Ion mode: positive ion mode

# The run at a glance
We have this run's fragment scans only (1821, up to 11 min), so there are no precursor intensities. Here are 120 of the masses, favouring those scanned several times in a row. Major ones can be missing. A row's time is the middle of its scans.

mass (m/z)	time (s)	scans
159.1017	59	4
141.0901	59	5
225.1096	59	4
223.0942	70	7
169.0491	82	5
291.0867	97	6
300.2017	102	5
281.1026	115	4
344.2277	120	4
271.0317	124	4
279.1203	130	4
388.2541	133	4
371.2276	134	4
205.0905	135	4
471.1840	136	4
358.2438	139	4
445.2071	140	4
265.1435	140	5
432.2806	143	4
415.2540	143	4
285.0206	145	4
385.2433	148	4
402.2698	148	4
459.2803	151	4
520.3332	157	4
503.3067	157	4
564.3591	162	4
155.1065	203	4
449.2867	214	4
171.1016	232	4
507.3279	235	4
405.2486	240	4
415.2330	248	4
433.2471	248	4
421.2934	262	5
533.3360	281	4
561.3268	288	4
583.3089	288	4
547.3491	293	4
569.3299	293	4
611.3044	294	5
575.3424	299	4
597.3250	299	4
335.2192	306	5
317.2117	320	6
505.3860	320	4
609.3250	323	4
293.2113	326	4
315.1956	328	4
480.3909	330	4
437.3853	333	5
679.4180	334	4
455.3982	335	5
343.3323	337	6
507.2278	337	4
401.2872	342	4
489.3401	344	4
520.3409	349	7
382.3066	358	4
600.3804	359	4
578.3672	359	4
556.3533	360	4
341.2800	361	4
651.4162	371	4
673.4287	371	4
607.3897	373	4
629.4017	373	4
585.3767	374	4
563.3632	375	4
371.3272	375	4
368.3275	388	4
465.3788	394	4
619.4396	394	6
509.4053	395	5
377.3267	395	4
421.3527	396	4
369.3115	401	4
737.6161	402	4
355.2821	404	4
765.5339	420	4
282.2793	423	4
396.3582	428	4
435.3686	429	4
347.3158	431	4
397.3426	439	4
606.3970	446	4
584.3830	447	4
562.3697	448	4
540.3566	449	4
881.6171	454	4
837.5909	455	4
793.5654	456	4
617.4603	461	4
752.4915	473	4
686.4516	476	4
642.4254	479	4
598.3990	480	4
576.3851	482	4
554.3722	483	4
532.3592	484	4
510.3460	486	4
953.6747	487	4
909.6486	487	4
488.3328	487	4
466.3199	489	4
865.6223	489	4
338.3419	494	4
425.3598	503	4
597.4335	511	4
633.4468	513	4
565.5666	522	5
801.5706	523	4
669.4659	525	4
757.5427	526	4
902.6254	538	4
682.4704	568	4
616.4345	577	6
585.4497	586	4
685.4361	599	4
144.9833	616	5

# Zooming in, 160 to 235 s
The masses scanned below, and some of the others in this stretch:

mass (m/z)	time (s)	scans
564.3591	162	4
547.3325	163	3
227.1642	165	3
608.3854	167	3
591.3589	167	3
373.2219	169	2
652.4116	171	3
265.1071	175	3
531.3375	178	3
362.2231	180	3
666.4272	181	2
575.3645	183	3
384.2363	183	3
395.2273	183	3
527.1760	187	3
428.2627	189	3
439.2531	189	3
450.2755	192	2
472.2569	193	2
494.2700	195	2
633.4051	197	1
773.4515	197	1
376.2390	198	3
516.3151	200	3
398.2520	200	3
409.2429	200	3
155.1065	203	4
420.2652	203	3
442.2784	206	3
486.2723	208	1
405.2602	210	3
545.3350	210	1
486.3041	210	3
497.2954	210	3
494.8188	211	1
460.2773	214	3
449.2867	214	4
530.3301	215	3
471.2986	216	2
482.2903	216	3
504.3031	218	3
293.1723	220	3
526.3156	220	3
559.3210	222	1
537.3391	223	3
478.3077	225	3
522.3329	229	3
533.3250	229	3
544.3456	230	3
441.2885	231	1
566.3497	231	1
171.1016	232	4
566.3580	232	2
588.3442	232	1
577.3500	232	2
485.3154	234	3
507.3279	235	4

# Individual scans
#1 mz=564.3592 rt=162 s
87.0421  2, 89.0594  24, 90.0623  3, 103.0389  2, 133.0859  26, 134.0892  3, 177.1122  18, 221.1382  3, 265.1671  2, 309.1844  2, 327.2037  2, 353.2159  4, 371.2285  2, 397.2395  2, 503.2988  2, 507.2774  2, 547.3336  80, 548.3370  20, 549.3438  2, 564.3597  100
Tentative: dodecaethylene glycol (C24H50O13, [M+NH4]+), OCCOCCOCCOCCOCCOCCOCCOCCOCCOCCOCCOCCO, or a close isomer.
Assigned peaks: 89.0594: C4H9O2+; 221.1382: C10H21O5+; 547.3336: C24H51O13+ (loss of NH3); 564.3597: C24H54NO13+ precursor

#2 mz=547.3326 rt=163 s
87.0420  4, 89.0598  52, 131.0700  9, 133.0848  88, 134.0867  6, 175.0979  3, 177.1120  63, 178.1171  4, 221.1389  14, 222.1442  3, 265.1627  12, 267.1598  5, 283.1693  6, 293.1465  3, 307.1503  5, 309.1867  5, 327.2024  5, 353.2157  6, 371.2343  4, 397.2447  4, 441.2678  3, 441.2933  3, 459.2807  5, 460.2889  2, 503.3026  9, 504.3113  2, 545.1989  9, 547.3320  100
Appears at about the same time as scan 1, and the two masses fit one molecule, C24H50O13, as [M+NH4]+ there and [M+H]+ here. [M+H]+ of C24H50O13, probably dodecaethylene glycol, OCCOCCOCCOCCOCCOCCOCCOCCOCCOCCOCCOCCO. (p = 0.70). Likely class: Organooxygen compounds.
Candidates for C24H50O13 [M+H]+, with the chance of each: 0.70 dodecaethylene glycol, OCCOCCOCCOCCOCCOCCOCCOCCOCCOCCOCCOCCO; 0.30 none of these
Assigned peaks: 89.0598: C4H9O2+ (*CCOCCO); 131.0700: C6H11O3+; 221.1389: C10H21O5+ (*CCOCCOCCOCCOCCO); 267.1598: C15H23O4+; 283.1693: C19H23O2+; 353.2157: C16H33O8+ (*CCOCCOCCOCCOCCOCCOCCOCCO); 459.2807: C20H43O11+ (*OCCOCCOCCOCCOCCOCCOCCOCCOCCOCCO); 547.3320: C24H51O13+ precursor

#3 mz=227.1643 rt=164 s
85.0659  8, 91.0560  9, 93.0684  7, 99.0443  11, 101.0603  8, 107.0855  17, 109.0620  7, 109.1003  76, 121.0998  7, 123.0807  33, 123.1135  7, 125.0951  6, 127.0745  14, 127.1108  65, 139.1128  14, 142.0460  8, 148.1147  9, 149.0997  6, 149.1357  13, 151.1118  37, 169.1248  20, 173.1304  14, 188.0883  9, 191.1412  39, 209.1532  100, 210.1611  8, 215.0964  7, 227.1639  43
Likely formula C13H22O3 ([M+H]+, ion C13H23O3+). (p = 0.93).
Assigned peaks: 99.0443: C5H7O2+; 101.0603: C5H9O2+; 107.0855: C8H11+; 109.1003: C8H13+; 123.0807: C8H11O+; 125.0951: C8H13O+; 127.0745: C7H11O2+; 127.1108: C8H15O+; 151.1118: C10H15O+ (loss of C3H8O2); 209.1532: C13H21O2+ (loss of H2O); 227.1639: C13H23O3+ precursor

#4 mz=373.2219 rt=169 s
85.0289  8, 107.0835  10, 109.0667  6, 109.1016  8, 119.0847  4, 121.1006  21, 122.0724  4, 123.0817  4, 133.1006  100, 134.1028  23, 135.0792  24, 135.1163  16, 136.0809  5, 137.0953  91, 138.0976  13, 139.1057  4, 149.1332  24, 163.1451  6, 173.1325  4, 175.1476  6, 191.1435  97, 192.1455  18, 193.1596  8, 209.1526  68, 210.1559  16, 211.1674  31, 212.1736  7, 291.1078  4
Likely formula C19H32O7 ([M+H]+, ion C19H33O7+). (p = 0.98).
Assigned peaks: 85.0289: C4H5O2+; 109.1016: C8H13+; 119.0847: C9H11+; 121.1006: C9H13+; 135.0792: C9H11O+; 135.1163: C10H15+; 137.0953: C9H13O+; 173.1325: C13H17+; 175.1476: C13H19+; 191.1435: C13H19O+; 209.1526: C13H21O2+

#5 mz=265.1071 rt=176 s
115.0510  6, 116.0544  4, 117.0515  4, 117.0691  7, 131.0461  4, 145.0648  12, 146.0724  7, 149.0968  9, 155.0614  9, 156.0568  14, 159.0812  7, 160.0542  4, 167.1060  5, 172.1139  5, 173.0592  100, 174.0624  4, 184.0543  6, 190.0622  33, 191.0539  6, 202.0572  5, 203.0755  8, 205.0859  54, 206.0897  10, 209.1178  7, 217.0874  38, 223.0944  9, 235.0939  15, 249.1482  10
Ion formula C14H17O5+; adduct and structure open. (p = 1.00).
Assigned peaks: 117.0691: C9H9+; 145.0648: C10H9O+; 149.0968: C10H13O+; 156.0568: C11H8O+•; 167.1060: C10H15O2+ (loss of C4H2O3); 173.0592: C11H9O2+ (loss of C3H8O3); 190.0622: C11H10O3+•; 205.0859: C12H13O3+ (loss of C2H4O2); 209.1178: C12H17O3+ (loss of C2O2)

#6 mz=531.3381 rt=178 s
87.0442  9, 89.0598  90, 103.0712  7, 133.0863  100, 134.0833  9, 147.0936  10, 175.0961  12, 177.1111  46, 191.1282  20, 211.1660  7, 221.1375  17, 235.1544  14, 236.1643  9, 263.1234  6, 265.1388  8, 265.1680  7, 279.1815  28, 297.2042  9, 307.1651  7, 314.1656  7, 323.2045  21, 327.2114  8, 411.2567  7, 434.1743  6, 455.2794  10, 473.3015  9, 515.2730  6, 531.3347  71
Ion formula C24H51O12+; adduct and structure open. (p = 0.94).
Candidates for C24H50O12 [M+H]+, with the chance of each: 0.10 CC(OCCCCOC(C)OCCOCCOCCOCCO)OCCOCCOCCOCCO; 0.04 3-[2,3,4,5,6-pentakis(3-hydroxypropoxy)hexoxy]propan-1-ol, OCCCOCC(OCCCO)C(OCCCO)C(OCCCO)C(COCCCO)OCCCO; 0.86 none of these
Assigned peaks: 87.0442: C4H7O2+; 89.0598: C4H9O2+; 175.0961: C8H15O4+; 191.1282: C9H19O4+; 221.1375: C10H21O5+; 235.1544: C11H23O5+; 323.2045: C15H31O7+; 411.2567: C19H39O9+; 531.3347: C24H51O12+ precursor

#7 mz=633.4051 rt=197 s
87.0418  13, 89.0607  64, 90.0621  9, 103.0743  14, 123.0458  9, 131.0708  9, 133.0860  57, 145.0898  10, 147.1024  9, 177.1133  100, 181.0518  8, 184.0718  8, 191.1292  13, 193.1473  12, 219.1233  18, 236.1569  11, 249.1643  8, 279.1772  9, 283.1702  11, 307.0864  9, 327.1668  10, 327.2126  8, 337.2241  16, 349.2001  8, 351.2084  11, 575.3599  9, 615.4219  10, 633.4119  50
Fragments with one fitting formula: 131.0708 C6H11O3+.

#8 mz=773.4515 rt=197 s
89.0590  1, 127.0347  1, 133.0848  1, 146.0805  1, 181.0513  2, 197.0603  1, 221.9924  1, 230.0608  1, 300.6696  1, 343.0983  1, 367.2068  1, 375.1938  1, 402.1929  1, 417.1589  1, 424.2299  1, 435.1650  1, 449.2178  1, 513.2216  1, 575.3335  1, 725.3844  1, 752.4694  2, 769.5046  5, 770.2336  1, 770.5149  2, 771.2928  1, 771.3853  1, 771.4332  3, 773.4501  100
Fragments with one fitting formula: 146.0805 C6H12NO3+, 89.0590 C4H9O2+. Commonly read as 89.0590 (polyethylene glycol unit), though other structures fit.

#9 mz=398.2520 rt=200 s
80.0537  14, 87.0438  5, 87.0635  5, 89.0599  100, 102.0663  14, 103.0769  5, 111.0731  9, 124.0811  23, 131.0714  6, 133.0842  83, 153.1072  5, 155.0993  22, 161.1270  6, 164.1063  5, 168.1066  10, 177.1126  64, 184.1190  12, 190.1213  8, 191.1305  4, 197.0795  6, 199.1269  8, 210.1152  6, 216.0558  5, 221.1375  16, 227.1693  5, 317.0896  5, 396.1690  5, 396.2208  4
Best ion formula, uncertain: C21H36NO6+. A better scan would help confirm this. (p = 0.78).
Assigned peaks: 87.0438: C4H7O2+; 164.1063: C10H14NO+; 197.0795: C10H13O4+

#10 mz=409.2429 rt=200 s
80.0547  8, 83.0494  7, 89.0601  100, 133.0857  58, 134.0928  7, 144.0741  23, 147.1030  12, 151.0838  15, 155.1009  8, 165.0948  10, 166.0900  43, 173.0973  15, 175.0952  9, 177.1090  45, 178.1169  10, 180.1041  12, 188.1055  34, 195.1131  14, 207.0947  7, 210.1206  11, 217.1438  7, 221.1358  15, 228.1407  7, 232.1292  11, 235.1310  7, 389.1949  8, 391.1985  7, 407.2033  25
Best ion formula, uncertain: C19H37O9+.

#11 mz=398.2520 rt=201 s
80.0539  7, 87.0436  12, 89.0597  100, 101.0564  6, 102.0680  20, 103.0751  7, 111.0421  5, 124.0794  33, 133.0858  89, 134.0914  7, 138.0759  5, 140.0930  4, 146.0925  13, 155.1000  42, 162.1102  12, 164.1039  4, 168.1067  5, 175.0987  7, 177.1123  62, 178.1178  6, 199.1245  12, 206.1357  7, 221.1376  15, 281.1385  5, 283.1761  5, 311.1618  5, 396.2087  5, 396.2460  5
Best ion formula, uncertain: C21H36NO6+. A better scan would help confirm this. (p = 0.77).
Assigned peaks: 87.0436: C4H7O2+; 103.0751: C5H11O2+; 138.0759: C4H12NO4+; 281.1385: C15H21O5+

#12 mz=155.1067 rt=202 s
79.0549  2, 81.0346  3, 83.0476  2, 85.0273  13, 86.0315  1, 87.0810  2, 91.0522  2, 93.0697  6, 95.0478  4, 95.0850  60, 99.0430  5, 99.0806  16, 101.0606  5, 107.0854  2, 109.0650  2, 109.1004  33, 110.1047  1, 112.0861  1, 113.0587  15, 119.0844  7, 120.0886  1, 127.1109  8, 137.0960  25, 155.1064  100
Likely formula C9H14O2 ([M+H]+, ion C9H15O2+). (p = 0.91).
Candidates for C9H14O2 [M+H]+, with the chance of each: 0.14 5-pent-1-enyloxolan-2-one, CCCC=CC1CCC(=O)O1; 0.04 5-(3-methylbut-1-enyl)oxolan-2-one, CC(C)C=CC1CCC(=O)O1; 0.82 none of these
Assigned peaks: 85.0273: C4H5O2+ (loss of C5H10); 93.0697: C7H9+ (loss of C2H6O2); 95.0850: C7H11+ (loss of C2H4O2); 99.0430: C5H7O2+ (loss of C4H8); 99.0806: C6H11O+ (loss of C3H4O); 109.1004: C8H13+ (loss of CH2O2); 113.0587: C6H9O2+ (loss of C3H6); 119.0844: C9H11+ (loss of 2 H2O); 127.1109: C8H15O+ (loss of CO); 137.0960: C9H13O+ (loss of H2O); 155.1064: C9H15O2+ precursor

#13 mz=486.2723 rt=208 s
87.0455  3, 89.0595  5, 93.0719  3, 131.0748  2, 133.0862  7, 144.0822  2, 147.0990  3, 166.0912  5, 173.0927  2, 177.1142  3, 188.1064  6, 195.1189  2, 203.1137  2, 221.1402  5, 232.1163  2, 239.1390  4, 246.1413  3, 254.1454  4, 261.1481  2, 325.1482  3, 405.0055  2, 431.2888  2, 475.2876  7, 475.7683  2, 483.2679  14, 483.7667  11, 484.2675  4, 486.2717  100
Fragments with one fitting formula: 89.0595 C4H9O2+. Commonly read as 89.0595 (polyethylene glycol unit), though other structures fit.

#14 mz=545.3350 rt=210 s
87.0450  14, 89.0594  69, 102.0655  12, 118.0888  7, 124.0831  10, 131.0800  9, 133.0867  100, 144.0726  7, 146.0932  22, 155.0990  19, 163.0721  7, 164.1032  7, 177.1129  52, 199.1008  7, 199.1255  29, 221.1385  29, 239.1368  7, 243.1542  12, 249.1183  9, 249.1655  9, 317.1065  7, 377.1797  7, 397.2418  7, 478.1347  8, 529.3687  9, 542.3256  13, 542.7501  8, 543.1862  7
Fragments with one fitting formula: 102.0655 C3H8N3O+, 89.0594 C4H9O2+. Commonly read as 89.0594 (polyethylene glycol unit), though other structures fit.

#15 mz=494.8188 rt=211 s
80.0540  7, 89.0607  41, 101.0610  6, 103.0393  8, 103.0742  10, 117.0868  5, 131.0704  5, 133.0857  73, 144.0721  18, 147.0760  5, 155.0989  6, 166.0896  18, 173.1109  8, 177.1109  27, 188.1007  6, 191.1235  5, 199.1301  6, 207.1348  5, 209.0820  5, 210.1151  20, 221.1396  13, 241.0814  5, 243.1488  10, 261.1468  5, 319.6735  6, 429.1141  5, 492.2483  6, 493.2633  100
Fragments with one fitting formula: 131.0704 C6H11O3+, 103.0393 C4H7O3+.

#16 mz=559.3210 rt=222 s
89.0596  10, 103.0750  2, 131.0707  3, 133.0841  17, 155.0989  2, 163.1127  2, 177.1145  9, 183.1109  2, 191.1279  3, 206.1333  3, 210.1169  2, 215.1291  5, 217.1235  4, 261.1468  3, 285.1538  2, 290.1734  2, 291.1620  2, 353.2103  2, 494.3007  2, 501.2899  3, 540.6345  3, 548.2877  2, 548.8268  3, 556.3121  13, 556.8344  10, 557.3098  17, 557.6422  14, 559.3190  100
Best ion formula, uncertain: C27H53NaO6PS+. This ion alone may not settle the call.

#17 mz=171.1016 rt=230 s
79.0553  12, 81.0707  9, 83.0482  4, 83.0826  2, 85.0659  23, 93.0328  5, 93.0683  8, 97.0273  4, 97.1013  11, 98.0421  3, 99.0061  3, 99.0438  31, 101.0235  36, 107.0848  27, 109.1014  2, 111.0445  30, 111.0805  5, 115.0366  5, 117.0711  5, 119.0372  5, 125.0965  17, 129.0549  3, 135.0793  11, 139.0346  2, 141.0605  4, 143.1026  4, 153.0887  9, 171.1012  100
Likely formula C9H14O3 ([M+H]+, ion C9H15O3+). (p = 0.95).
Assigned peaks: 83.0482: C5H7O+ (loss of C4H8O2); 93.0328: C6H5O+; 97.0273: C5H5O2+ (loss of C4H10O); 97.1013: C7H13+ (loss of C2H2O3); 99.0438: C5H7O2+ (loss of C4H8O); 101.0235: C4H5O3+ (loss of C5H10); 107.0848: C8H11+ (loss of CH2O2 + H2O); 109.1014: C8H13+ (loss of CH2O3); 111.0445: C6H7O2+ (loss of C3H8O); 111.0805: C7H11O+ (loss of C2H4O2); 125.0965: C8H13O+ (loss of CH2O2); 129.0549: C6H9O3+ (loss of C3H6); 135.0793: C9H11O+ (loss of 2 H2O); 171.1012: C9H15O3+ precursor

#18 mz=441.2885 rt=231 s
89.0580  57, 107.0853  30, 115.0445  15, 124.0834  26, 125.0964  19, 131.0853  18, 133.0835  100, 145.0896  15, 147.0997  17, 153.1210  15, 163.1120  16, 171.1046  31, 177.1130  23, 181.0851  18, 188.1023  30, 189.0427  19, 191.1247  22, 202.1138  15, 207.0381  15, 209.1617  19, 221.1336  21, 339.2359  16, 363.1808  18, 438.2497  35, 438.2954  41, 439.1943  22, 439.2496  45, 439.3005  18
Best ion formula, uncertain: C21H45O7S+. Much of the strong signal is not assigned to this ion.

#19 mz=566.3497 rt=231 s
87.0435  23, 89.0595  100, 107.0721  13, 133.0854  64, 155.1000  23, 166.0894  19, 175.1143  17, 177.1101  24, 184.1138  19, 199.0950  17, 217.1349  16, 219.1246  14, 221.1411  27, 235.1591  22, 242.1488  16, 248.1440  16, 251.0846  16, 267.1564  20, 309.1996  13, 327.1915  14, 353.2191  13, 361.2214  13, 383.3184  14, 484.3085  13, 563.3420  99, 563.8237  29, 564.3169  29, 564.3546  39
Fragments with one fitting formula: 89.0595 C4H9O2+, 87.0435 C4H7O2+. Commonly read as 89.0595 (polyethylene glycol unit), though other structures fit.

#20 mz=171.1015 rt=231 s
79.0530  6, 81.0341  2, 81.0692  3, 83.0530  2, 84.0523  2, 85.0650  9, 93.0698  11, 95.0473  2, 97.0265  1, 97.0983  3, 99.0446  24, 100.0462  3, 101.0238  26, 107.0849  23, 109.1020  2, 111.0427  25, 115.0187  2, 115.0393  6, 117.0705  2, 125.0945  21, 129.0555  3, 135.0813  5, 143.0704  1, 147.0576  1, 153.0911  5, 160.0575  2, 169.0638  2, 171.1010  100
Likely formula C9H14O3 ([M+H]+, ion C9H15O3+). (p = 0.95).
Assigned peaks: 81.0341: C5H5O+ (loss of C4H10O2); 81.0692: C6H9+ (loss of C3H6O3); 85.0650: C5H9O+ (loss of C4H6O2); 93.0698: C7H9+ (loss of C2H6O3); 99.0446: C5H7O2+ (loss of C4H8O); 101.0238: C4H5O3+ (loss of C5H10); 107.0849: C8H11+ (loss of CH2O2 + H2O); 115.0393: C5H7O3+ (loss of C4H8); 117.0705: C9H9+ (loss of 3 H2O); 143.0704: C7H11O3+ (loss of C2H4); 153.0911: C9H13O2+ (loss of H2O); 171.1010: C9H15O3+ precursor

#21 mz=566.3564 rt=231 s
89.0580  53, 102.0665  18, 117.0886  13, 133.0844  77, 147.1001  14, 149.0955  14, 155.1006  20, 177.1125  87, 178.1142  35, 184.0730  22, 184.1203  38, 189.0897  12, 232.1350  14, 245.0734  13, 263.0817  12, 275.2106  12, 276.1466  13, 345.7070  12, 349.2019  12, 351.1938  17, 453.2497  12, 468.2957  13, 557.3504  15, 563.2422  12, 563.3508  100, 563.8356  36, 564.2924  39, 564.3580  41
Best ion formula, uncertain: C27H52NO11+. A better scan would help confirm this.

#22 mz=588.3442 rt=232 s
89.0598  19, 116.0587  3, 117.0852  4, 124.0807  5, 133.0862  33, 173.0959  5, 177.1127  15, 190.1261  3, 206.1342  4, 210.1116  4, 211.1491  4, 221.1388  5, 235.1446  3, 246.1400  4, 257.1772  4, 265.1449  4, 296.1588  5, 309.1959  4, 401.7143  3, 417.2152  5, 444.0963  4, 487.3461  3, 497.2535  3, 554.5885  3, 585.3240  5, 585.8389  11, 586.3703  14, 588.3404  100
Fragments with one fitting formula: 89.0598 C4H9O2+. Commonly read as 89.0598 (polyethylene glycol unit), though other structures fit.

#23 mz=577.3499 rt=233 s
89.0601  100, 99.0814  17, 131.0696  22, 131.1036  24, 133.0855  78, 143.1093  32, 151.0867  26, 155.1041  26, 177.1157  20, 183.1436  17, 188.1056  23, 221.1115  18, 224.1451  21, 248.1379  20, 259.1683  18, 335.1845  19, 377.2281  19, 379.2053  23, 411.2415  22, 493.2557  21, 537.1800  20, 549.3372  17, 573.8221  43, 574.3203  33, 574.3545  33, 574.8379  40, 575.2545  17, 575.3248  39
Fragments with one fitting formula: 151.0867 C8H11N2O+, 89.0601 C4H9O2+. Commonly read as 89.0601 (polyethylene glycol unit), though other structures fit.

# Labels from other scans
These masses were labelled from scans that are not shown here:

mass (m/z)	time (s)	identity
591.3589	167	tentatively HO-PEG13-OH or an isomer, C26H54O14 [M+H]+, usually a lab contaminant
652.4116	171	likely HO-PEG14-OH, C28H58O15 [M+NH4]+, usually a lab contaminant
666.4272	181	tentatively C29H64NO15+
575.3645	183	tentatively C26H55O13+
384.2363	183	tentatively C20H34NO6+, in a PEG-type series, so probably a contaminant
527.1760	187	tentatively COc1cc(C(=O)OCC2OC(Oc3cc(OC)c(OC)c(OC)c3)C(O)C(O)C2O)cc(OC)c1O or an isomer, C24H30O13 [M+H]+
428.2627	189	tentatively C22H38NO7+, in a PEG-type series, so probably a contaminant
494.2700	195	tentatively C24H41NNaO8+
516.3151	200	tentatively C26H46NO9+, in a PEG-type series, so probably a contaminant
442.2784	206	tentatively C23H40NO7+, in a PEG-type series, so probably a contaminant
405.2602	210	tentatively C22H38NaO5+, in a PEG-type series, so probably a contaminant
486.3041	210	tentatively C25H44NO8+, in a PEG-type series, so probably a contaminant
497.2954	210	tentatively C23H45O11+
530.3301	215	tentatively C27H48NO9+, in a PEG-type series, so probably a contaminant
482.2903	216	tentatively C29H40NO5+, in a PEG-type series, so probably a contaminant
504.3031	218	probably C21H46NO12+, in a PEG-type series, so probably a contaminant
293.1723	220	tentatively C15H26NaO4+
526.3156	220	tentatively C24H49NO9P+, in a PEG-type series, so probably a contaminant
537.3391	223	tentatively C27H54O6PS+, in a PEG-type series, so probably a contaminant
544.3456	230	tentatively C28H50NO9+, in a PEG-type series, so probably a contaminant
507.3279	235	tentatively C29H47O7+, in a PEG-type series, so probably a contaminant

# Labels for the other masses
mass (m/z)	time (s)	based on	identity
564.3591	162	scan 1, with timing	probably [M+NH4]+ of the molecule that gives 547.3325 (likely dodecaethylene glycol), usually a lab contaminant
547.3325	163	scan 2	likely dodecaethylene glycol, C24H50O13 [M+H]+, usually a lab contaminant
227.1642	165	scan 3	probably C13H22O3 [M+H]+
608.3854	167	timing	probably [M+NH4]+ of the molecule that gives 591.3589 (tentatively HO-PEG13-OH or an isomer), usually a lab contaminant
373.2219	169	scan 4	probably C19H32O7 [M+H]+
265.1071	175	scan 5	C14H17O5+
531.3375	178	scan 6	C24H51O12+
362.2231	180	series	probably an ethoxylated polymer, one of a series with steps of C2H4O
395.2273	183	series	probably an ethoxylated polymer, one of a series with steps of C2H4O
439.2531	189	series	probably an ethoxylated polymer, one of a series with steps of C2H4O
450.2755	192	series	probably an ethoxylated polymer, one of a series with steps of C2H4O
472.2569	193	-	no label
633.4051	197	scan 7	no label
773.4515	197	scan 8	no label
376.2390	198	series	probably an ethoxylated polymer, one of a series with steps of C2H4O
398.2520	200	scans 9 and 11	tentatively C21H36NO6+, in a PEG-type series, so probably a contaminant
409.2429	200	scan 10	tentatively C19H37O9+
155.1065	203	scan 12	probably C9H14O2 [M+H]+
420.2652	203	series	probably an ethoxylated polymer, one of a series with steps of C2H4O
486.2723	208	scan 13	no label
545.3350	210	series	probably an ethoxylated polymer, one of a series with steps of C2H4O
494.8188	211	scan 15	no label
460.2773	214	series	probably an ethoxylated polymer, one of a series with steps of C2H4O
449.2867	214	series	probably an ethoxylated polymer, one of a series with steps of C2H4O
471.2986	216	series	probably an ethoxylated polymer, one of a series with steps of C2H4O
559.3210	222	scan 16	tentatively C27H53NaO6PS+
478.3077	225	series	probably an ethoxylated polymer, one of a series with steps of C2H4O
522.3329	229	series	probably an ethoxylated polymer, one of a series with steps of C2H4O
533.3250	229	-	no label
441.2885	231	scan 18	tentatively C21H45O7S+ (the spectrum may be mixed), in a PEG-type series, so probably a contaminant
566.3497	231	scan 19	no label
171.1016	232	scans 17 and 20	probably C9H14O3 [M+H]+
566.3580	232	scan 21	tentatively C27H52NO11+, in a PEG-type series, so probably a contaminant
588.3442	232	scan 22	no label
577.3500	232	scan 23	no label
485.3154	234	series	probably an ethoxylated polymer, one of a series with steps of C2H4O

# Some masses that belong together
- At 163 s, 2 masses probably come from one molecule, likely dodecaethylene glycol (C24H50O13), usually a lab contaminant: 547.3325 [M+H]+ and 564.3591 [M+NH4]+.
- At 167 s, 2 masses probably come from one molecule, tentatively HO-PEG13-OH or an isomer (C26H54O14), usually a lab contaminant: 591.3589 [M+H]+ and 608.3854 [M+NH4]+.